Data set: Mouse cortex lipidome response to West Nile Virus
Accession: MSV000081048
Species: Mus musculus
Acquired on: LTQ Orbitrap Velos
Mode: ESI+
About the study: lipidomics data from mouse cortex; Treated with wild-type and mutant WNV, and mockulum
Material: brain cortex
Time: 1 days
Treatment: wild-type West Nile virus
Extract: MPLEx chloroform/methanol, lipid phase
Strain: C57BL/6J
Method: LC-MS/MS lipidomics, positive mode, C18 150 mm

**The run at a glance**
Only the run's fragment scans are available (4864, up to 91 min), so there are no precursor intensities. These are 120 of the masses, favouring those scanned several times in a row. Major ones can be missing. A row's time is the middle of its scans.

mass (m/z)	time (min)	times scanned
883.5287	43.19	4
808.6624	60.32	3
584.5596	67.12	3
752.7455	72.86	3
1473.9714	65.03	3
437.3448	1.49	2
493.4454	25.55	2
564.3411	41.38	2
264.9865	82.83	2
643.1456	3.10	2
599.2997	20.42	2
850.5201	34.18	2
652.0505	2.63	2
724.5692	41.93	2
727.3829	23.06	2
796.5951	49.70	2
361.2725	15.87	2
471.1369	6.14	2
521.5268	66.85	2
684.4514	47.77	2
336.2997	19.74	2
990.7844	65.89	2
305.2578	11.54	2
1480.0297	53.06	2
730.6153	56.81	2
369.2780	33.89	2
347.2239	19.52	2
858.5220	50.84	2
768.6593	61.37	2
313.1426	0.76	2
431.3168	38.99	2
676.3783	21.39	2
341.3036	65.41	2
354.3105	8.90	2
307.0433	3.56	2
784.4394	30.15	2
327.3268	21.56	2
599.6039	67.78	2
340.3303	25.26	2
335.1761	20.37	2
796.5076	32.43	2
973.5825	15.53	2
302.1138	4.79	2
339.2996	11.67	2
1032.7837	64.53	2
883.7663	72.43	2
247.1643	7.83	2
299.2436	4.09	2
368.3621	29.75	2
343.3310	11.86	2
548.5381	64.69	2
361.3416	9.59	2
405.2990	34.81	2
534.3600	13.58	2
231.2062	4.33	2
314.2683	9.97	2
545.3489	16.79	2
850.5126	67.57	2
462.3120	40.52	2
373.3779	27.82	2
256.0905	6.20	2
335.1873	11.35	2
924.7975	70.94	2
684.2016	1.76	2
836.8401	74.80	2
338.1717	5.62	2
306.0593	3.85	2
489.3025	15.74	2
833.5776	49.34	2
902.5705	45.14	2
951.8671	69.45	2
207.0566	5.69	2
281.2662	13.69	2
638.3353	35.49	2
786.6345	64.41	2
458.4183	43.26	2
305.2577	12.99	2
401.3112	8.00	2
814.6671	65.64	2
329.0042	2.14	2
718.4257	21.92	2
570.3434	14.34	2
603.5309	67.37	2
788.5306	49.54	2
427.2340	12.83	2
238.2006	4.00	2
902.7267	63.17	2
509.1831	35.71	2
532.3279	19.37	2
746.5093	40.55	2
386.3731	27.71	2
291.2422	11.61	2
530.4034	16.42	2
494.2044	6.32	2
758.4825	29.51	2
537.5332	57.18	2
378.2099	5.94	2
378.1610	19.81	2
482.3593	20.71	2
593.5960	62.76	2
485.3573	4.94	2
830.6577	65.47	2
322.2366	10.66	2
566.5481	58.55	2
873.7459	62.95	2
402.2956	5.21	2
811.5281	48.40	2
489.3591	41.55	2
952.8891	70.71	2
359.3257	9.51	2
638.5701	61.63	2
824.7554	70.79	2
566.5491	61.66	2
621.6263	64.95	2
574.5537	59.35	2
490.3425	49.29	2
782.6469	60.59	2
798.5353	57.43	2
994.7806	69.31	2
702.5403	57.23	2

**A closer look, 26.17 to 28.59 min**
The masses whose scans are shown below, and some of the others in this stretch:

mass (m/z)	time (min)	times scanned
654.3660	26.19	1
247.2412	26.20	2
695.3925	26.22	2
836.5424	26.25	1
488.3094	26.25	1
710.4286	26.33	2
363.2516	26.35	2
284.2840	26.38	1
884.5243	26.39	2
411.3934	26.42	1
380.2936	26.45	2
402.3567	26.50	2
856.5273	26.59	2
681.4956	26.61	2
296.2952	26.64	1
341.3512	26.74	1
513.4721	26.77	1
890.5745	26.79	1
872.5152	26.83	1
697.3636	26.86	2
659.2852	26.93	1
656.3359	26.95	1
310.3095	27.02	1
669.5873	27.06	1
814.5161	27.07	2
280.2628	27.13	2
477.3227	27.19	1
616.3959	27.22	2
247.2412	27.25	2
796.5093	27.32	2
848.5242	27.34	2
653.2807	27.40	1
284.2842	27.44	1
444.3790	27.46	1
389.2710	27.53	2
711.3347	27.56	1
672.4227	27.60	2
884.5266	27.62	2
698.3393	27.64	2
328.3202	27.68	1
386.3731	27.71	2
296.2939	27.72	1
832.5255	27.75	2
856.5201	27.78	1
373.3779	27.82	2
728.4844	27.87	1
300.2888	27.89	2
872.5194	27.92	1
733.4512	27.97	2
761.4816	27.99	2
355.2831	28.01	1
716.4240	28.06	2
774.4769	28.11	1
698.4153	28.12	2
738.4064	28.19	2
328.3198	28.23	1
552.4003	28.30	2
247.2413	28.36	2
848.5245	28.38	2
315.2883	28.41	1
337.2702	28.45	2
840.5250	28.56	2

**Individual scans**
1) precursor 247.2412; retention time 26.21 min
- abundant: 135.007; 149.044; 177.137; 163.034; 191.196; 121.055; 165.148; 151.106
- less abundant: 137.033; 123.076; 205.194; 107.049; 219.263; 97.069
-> Ion formula C18H31+; adduct and structure open. A better scan would help confirm this. Much of the strong signal is not assigned to this ion.

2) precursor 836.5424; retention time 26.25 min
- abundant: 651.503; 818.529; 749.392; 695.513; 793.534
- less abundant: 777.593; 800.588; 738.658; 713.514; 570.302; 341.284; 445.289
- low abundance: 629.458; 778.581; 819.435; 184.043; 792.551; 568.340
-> Ion formula probably C46H79NO10P+. A better scan would help confirm this.

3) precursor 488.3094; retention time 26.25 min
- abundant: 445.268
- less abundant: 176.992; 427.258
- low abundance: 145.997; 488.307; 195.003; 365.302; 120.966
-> Probably LPE O-18:1, C23H48NO6P, as [M+Na]+. Estimated probability 0.72.
Fragment ions: 145.997 = C2H6NNaO3P+ | 176.992 = C3H7NaO5P+ | 427.258 = C21H41NaO5P+ (loss of C2H7NO) | 445.268 = C21H43NaO6P+ (loss of C2H5N) | 488.307 = precursor

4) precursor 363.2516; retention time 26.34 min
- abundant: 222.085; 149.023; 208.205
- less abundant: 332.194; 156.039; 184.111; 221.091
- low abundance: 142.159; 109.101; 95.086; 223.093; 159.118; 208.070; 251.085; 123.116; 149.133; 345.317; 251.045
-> Ion formula C22H35O4+; adduct and structure open. A better scan would help confirm this.

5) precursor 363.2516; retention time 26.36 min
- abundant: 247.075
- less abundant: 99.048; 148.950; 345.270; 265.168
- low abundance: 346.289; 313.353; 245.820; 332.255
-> Ion formula C22H35O4+; adduct and structure open. A better scan would help confirm this. Much of the strong signal is not assigned to this ion.

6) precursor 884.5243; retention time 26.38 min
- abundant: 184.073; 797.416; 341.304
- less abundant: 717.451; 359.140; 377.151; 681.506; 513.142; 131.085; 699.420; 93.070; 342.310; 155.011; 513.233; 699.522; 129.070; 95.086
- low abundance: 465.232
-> Ion formula probably C46H79NO13P+. Estimated probability 0.50.
Fragment ions: 93.070 = C7H9+ | 95.086 = C7H11+ | 129.070 = C10H9+ | 131.085 = C10H11+ | 155.011 = C3H8O5P+ | 184.073 = C5H15NO4P+ | 341.304 = C21H41O3+ | 359.140 = C20H24O4P+ | 377.151 = C20H26O5P+ | 699.420 = C37H64O10P+ (loss of C9H15NO3)

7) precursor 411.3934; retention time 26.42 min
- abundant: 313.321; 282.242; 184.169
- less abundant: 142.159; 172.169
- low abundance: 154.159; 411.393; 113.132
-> Ion C25H51N2O2+, likely [M+H]+ of C25H50N2O2; structure open. Estimated probability 0.72. Class: Fatty Acyls.
Fragment ions: 142.159 = C9H20N+ | 172.169 = C10H22NO+ | 184.169 = C11H22NO+ | 282.242 = C17H32NO2+ (loss of C8H19N) | 313.321 = C19H41N2O+ (loss of C6H10O) | 411.393 = precursor

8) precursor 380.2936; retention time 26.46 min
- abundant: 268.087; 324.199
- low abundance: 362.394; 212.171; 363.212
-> Ion formula C26H38NO+; adduct and structure open. A better scan would help confirm this. Much of the strong signal is not assigned to this ion.

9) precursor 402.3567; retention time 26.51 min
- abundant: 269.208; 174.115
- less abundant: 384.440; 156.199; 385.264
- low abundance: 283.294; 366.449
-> Ion formula C23H48NO4+; adduct and structure open. A better scan would help confirm this. Much of the strong signal is not assigned to this ion.

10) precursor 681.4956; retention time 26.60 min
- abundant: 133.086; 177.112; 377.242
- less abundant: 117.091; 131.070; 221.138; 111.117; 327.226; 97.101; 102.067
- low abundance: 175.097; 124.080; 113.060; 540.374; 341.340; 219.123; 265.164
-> Low-mass fragments fit 133.086 C6H13O3+, 117.091 C6H13O2+, 111.117 C8H15+, 97.101 C7H13+. Commonly read as 133.086 (polyethylene glycol unit), though other structures fit. No confident formula. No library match.

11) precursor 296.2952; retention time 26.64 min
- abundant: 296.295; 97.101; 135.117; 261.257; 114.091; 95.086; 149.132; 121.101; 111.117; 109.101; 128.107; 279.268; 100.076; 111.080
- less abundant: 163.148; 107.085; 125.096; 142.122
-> Ion C19H38NO+, likely [M+H]+ of C19H37NO; structure open. Estimated probability 0.88. Class: Fatty Acyls.
Fragment ions: 95.086 = C7H11+ | 97.101 = C7H13+ (loss of C12H25NO) | 100.076 = C5H10NO+ (loss of C14H28) | 107.085 = C8H11+ | 109.101 = C8H13+ (loss of C11H25NO) | 111.080 = C7H11O+ (loss of C12H27N) | 111.117 = C8H15+ (loss of C11H23NO) | 114.091 = C6H12NO+ (loss of C13H26) | 121.101 = C9H13+ | 125.096 = C8H13O+ (loss of C11H25N) | 128.107 = C7H14NO+ (loss of C12H24) | 135.117 = C10H15+ | 142.122 = C8H16NO+ (loss of C11H22) | 149.132 = C11H17+ | 261.257 = C19H33+ (loss of H2O + NH3) | 279.268 = C19H35O+ (loss of NH3) | 296.295 = precursor

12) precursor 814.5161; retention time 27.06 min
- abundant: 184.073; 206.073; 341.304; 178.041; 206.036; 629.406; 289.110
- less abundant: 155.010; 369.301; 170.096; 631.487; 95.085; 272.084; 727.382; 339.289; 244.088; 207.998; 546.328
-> Low-mass fragments fit 170.096 C12H12N+, 95.085 C7H11+. No confident formula. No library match.

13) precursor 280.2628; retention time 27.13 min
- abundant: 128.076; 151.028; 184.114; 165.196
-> Ion formula probably C18H34NO+.

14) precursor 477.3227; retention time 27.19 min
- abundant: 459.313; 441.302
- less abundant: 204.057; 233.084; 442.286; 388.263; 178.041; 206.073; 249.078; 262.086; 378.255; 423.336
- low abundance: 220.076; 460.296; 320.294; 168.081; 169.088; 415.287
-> Neutral losses: H2O to 459.313, H2O + NH3 to 442.286, 2 H2O to 441.302. Candidate ion formulas, none certain: C28H46ClN2O2+, score 0.63. If right, neutral C28H45ClN2O2, [M+H]+. Under C28H46ClN2O2+: assigned ions: 460.296 C28H43ClNO2+, 459.313 C28H44ClN2O+, 442.286 C28H41ClNO+, 441.302 C28H42ClN2+, 423.336 C28H43N2O+, 378.255 C23H37ClNO+, 320.294 C21H38NO+, 249.078 C13H14ClN2O+, 233.084 C13H14ClN2+, 206.073 C12H13ClN+, 204.057 C12H11ClN+, 178.041 C10H9ClN+, 168.081 C12H10N+. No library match.

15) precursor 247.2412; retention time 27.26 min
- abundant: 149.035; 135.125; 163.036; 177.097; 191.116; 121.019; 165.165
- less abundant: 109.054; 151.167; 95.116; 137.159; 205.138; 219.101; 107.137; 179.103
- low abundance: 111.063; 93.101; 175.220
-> Ion formula C18H31+; adduct and structure open. A better scan would help confirm this. Much of the strong signal is not assigned to this ion.

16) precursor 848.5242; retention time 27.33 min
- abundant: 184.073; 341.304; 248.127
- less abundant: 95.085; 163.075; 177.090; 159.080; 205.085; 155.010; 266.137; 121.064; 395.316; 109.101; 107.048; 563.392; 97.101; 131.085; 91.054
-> Low-mass fragments fit 131.085 C10H11+, 109.101 C8H13+, 97.101 C7H13+, 95.085 C7H11+, 91.054 C7H7+. No confident formula. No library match.

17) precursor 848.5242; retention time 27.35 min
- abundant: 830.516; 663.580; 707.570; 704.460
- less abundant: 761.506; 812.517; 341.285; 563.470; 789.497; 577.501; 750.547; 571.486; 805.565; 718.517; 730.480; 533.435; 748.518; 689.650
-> Neutral losses: H2O to 830.516, H3PO4 to 750.547. No confident formula. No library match.

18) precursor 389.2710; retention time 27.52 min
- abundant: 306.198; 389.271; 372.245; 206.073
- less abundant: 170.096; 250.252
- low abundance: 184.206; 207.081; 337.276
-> Neutral losses: NH3 to 372.245. Low-mass fragments fit 170.096 C12H12N+. Candidate ion formulas, none certain: C24H38ClN2+, score 0.11. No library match.

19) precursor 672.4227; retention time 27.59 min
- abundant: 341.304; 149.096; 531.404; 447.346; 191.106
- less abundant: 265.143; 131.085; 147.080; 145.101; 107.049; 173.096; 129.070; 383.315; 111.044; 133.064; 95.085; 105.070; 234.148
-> Neutral losses: C2H8NO4P to 531.404. Low-mass fragments fit 149.096 C10H13O+, 145.101 C11H13+, 131.085 C10H11+, 129.070 C10H9+, 111.044 C6H7O2+, 107.049 C7H7O+, 105.070 C8H9+, 95.085 C7H11+. Candidate ion formulas, none certain: C42H58NO6+, score 0.29. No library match.

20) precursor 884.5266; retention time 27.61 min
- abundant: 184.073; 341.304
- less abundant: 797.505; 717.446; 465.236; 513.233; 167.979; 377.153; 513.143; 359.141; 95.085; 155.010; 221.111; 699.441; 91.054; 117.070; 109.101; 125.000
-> Low-mass fragments fit 117.070 C9H9+, 109.101 C8H13+, 95.085 C7H11+, 91.054 C7H7+. No confident formula. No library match.

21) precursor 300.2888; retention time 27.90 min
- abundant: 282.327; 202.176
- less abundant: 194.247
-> Ion formula C18H38NO2+; adduct and structure open. Much of the strong signal is not assigned to this ion.

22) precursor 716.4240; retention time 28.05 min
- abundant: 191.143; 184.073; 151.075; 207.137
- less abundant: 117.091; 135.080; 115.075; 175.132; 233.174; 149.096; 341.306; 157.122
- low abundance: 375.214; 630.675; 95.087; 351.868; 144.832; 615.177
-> Low-mass fragments fit 157.122 C9H17O2+, 149.096 C10H13O+, 135.080 C9H11O+, 117.091 C6H13O2+. No confident formula. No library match.

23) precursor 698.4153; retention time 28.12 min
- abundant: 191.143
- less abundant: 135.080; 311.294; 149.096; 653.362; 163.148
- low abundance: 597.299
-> Low-mass fragments fit 163.148 C12H19+, 149.096 C10H13O+, 135.080 C9H11O+. Candidate ion formulas, none certain: C40H61NO7P+, score 0.24. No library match.

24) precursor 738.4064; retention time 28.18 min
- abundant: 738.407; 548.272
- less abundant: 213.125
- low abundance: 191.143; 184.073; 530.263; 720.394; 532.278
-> Candidate ion formulas, none certain: C42H57N3NaO7+, score 0.23. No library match.

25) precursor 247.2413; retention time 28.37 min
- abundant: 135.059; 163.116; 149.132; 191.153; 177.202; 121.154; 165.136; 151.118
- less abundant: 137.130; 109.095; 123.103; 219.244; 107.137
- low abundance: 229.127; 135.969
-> Ion formula C18H31+; adduct and structure open. A better scan would help confirm this. Much of the strong signal is not assigned to this ion.

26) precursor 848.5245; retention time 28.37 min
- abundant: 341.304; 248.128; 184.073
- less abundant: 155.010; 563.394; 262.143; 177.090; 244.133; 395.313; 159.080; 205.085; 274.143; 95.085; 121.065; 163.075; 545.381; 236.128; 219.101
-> Low-mass fragments fit 121.065 C8H9O+, 95.085 C7H11+. No confident formula. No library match.

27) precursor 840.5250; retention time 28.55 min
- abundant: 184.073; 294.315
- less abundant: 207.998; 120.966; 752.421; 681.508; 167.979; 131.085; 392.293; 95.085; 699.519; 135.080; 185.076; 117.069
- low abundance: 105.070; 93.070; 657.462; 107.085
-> Low-mass fragments fit 131.085 C10H11+, 117.069 C9H9+, 95.085 C7H11+. No confident formula. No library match.

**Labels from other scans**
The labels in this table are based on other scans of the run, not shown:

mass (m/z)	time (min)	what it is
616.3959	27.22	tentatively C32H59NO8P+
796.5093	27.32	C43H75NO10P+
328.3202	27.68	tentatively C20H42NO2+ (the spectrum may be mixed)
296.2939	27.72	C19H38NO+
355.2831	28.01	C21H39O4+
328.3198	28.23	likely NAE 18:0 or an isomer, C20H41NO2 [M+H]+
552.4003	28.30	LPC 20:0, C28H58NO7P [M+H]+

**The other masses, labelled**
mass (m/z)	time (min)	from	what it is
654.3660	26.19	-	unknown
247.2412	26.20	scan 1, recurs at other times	probably C18H31+ (the spectrum may be mixed) (perhaps background, or a peak's tail)
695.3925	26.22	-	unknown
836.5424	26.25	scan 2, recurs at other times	tentatively C46H79NO10P+ (perhaps background, or a peak's tail)
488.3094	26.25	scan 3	likely LPE O-18:1, C23H48NO6P [M+Na]+
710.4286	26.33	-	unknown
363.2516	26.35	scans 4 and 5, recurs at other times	probably C22H35O4+ (perhaps background, or a peak's tail)
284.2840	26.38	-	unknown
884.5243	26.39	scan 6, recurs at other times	tentatively C46H79NO13P+ (perhaps background, or a peak's tail)
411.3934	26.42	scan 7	probably C25H50N2O2 [M+H]+
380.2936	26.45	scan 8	probably C26H38NO+ (the spectrum may be mixed)
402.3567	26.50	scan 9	probably C23H48NO4+ (the spectrum may be mixed)
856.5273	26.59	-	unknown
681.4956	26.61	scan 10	unknown
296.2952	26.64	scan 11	probably C19H37NO [M+H]+
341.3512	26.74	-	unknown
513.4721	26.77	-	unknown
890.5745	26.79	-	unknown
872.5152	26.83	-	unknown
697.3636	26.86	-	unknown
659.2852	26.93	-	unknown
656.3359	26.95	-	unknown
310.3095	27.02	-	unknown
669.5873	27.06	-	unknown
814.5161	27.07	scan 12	unknown
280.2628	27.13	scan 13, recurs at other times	tentatively C18H34NO+ (perhaps background, or a peak's tail)
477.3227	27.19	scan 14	unknown
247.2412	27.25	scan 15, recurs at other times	probably C18H31+ (the spectrum may be mixed) (perhaps background, or a peak's tail)
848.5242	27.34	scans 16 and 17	unknown
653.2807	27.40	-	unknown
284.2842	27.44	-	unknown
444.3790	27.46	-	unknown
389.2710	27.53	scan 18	unknown
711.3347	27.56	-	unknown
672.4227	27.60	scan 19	unknown
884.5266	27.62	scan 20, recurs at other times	unknown (perhaps background, or a peak's tail)
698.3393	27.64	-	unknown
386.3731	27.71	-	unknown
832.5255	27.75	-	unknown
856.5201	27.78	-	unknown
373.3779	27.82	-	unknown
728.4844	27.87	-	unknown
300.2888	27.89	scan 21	probably C18H38NO2+ (the spectrum may be mixed)
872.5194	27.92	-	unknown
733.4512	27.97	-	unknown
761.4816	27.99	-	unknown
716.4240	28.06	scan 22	unknown
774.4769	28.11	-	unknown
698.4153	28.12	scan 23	unknown
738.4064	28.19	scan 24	unknown
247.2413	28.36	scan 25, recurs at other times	probably C18H31+ (the spectrum may be mixed) (perhaps background, or a peak's tail)
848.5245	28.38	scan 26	unknown
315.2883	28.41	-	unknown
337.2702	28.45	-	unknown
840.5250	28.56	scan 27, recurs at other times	unknown (perhaps background, or a peak's tail)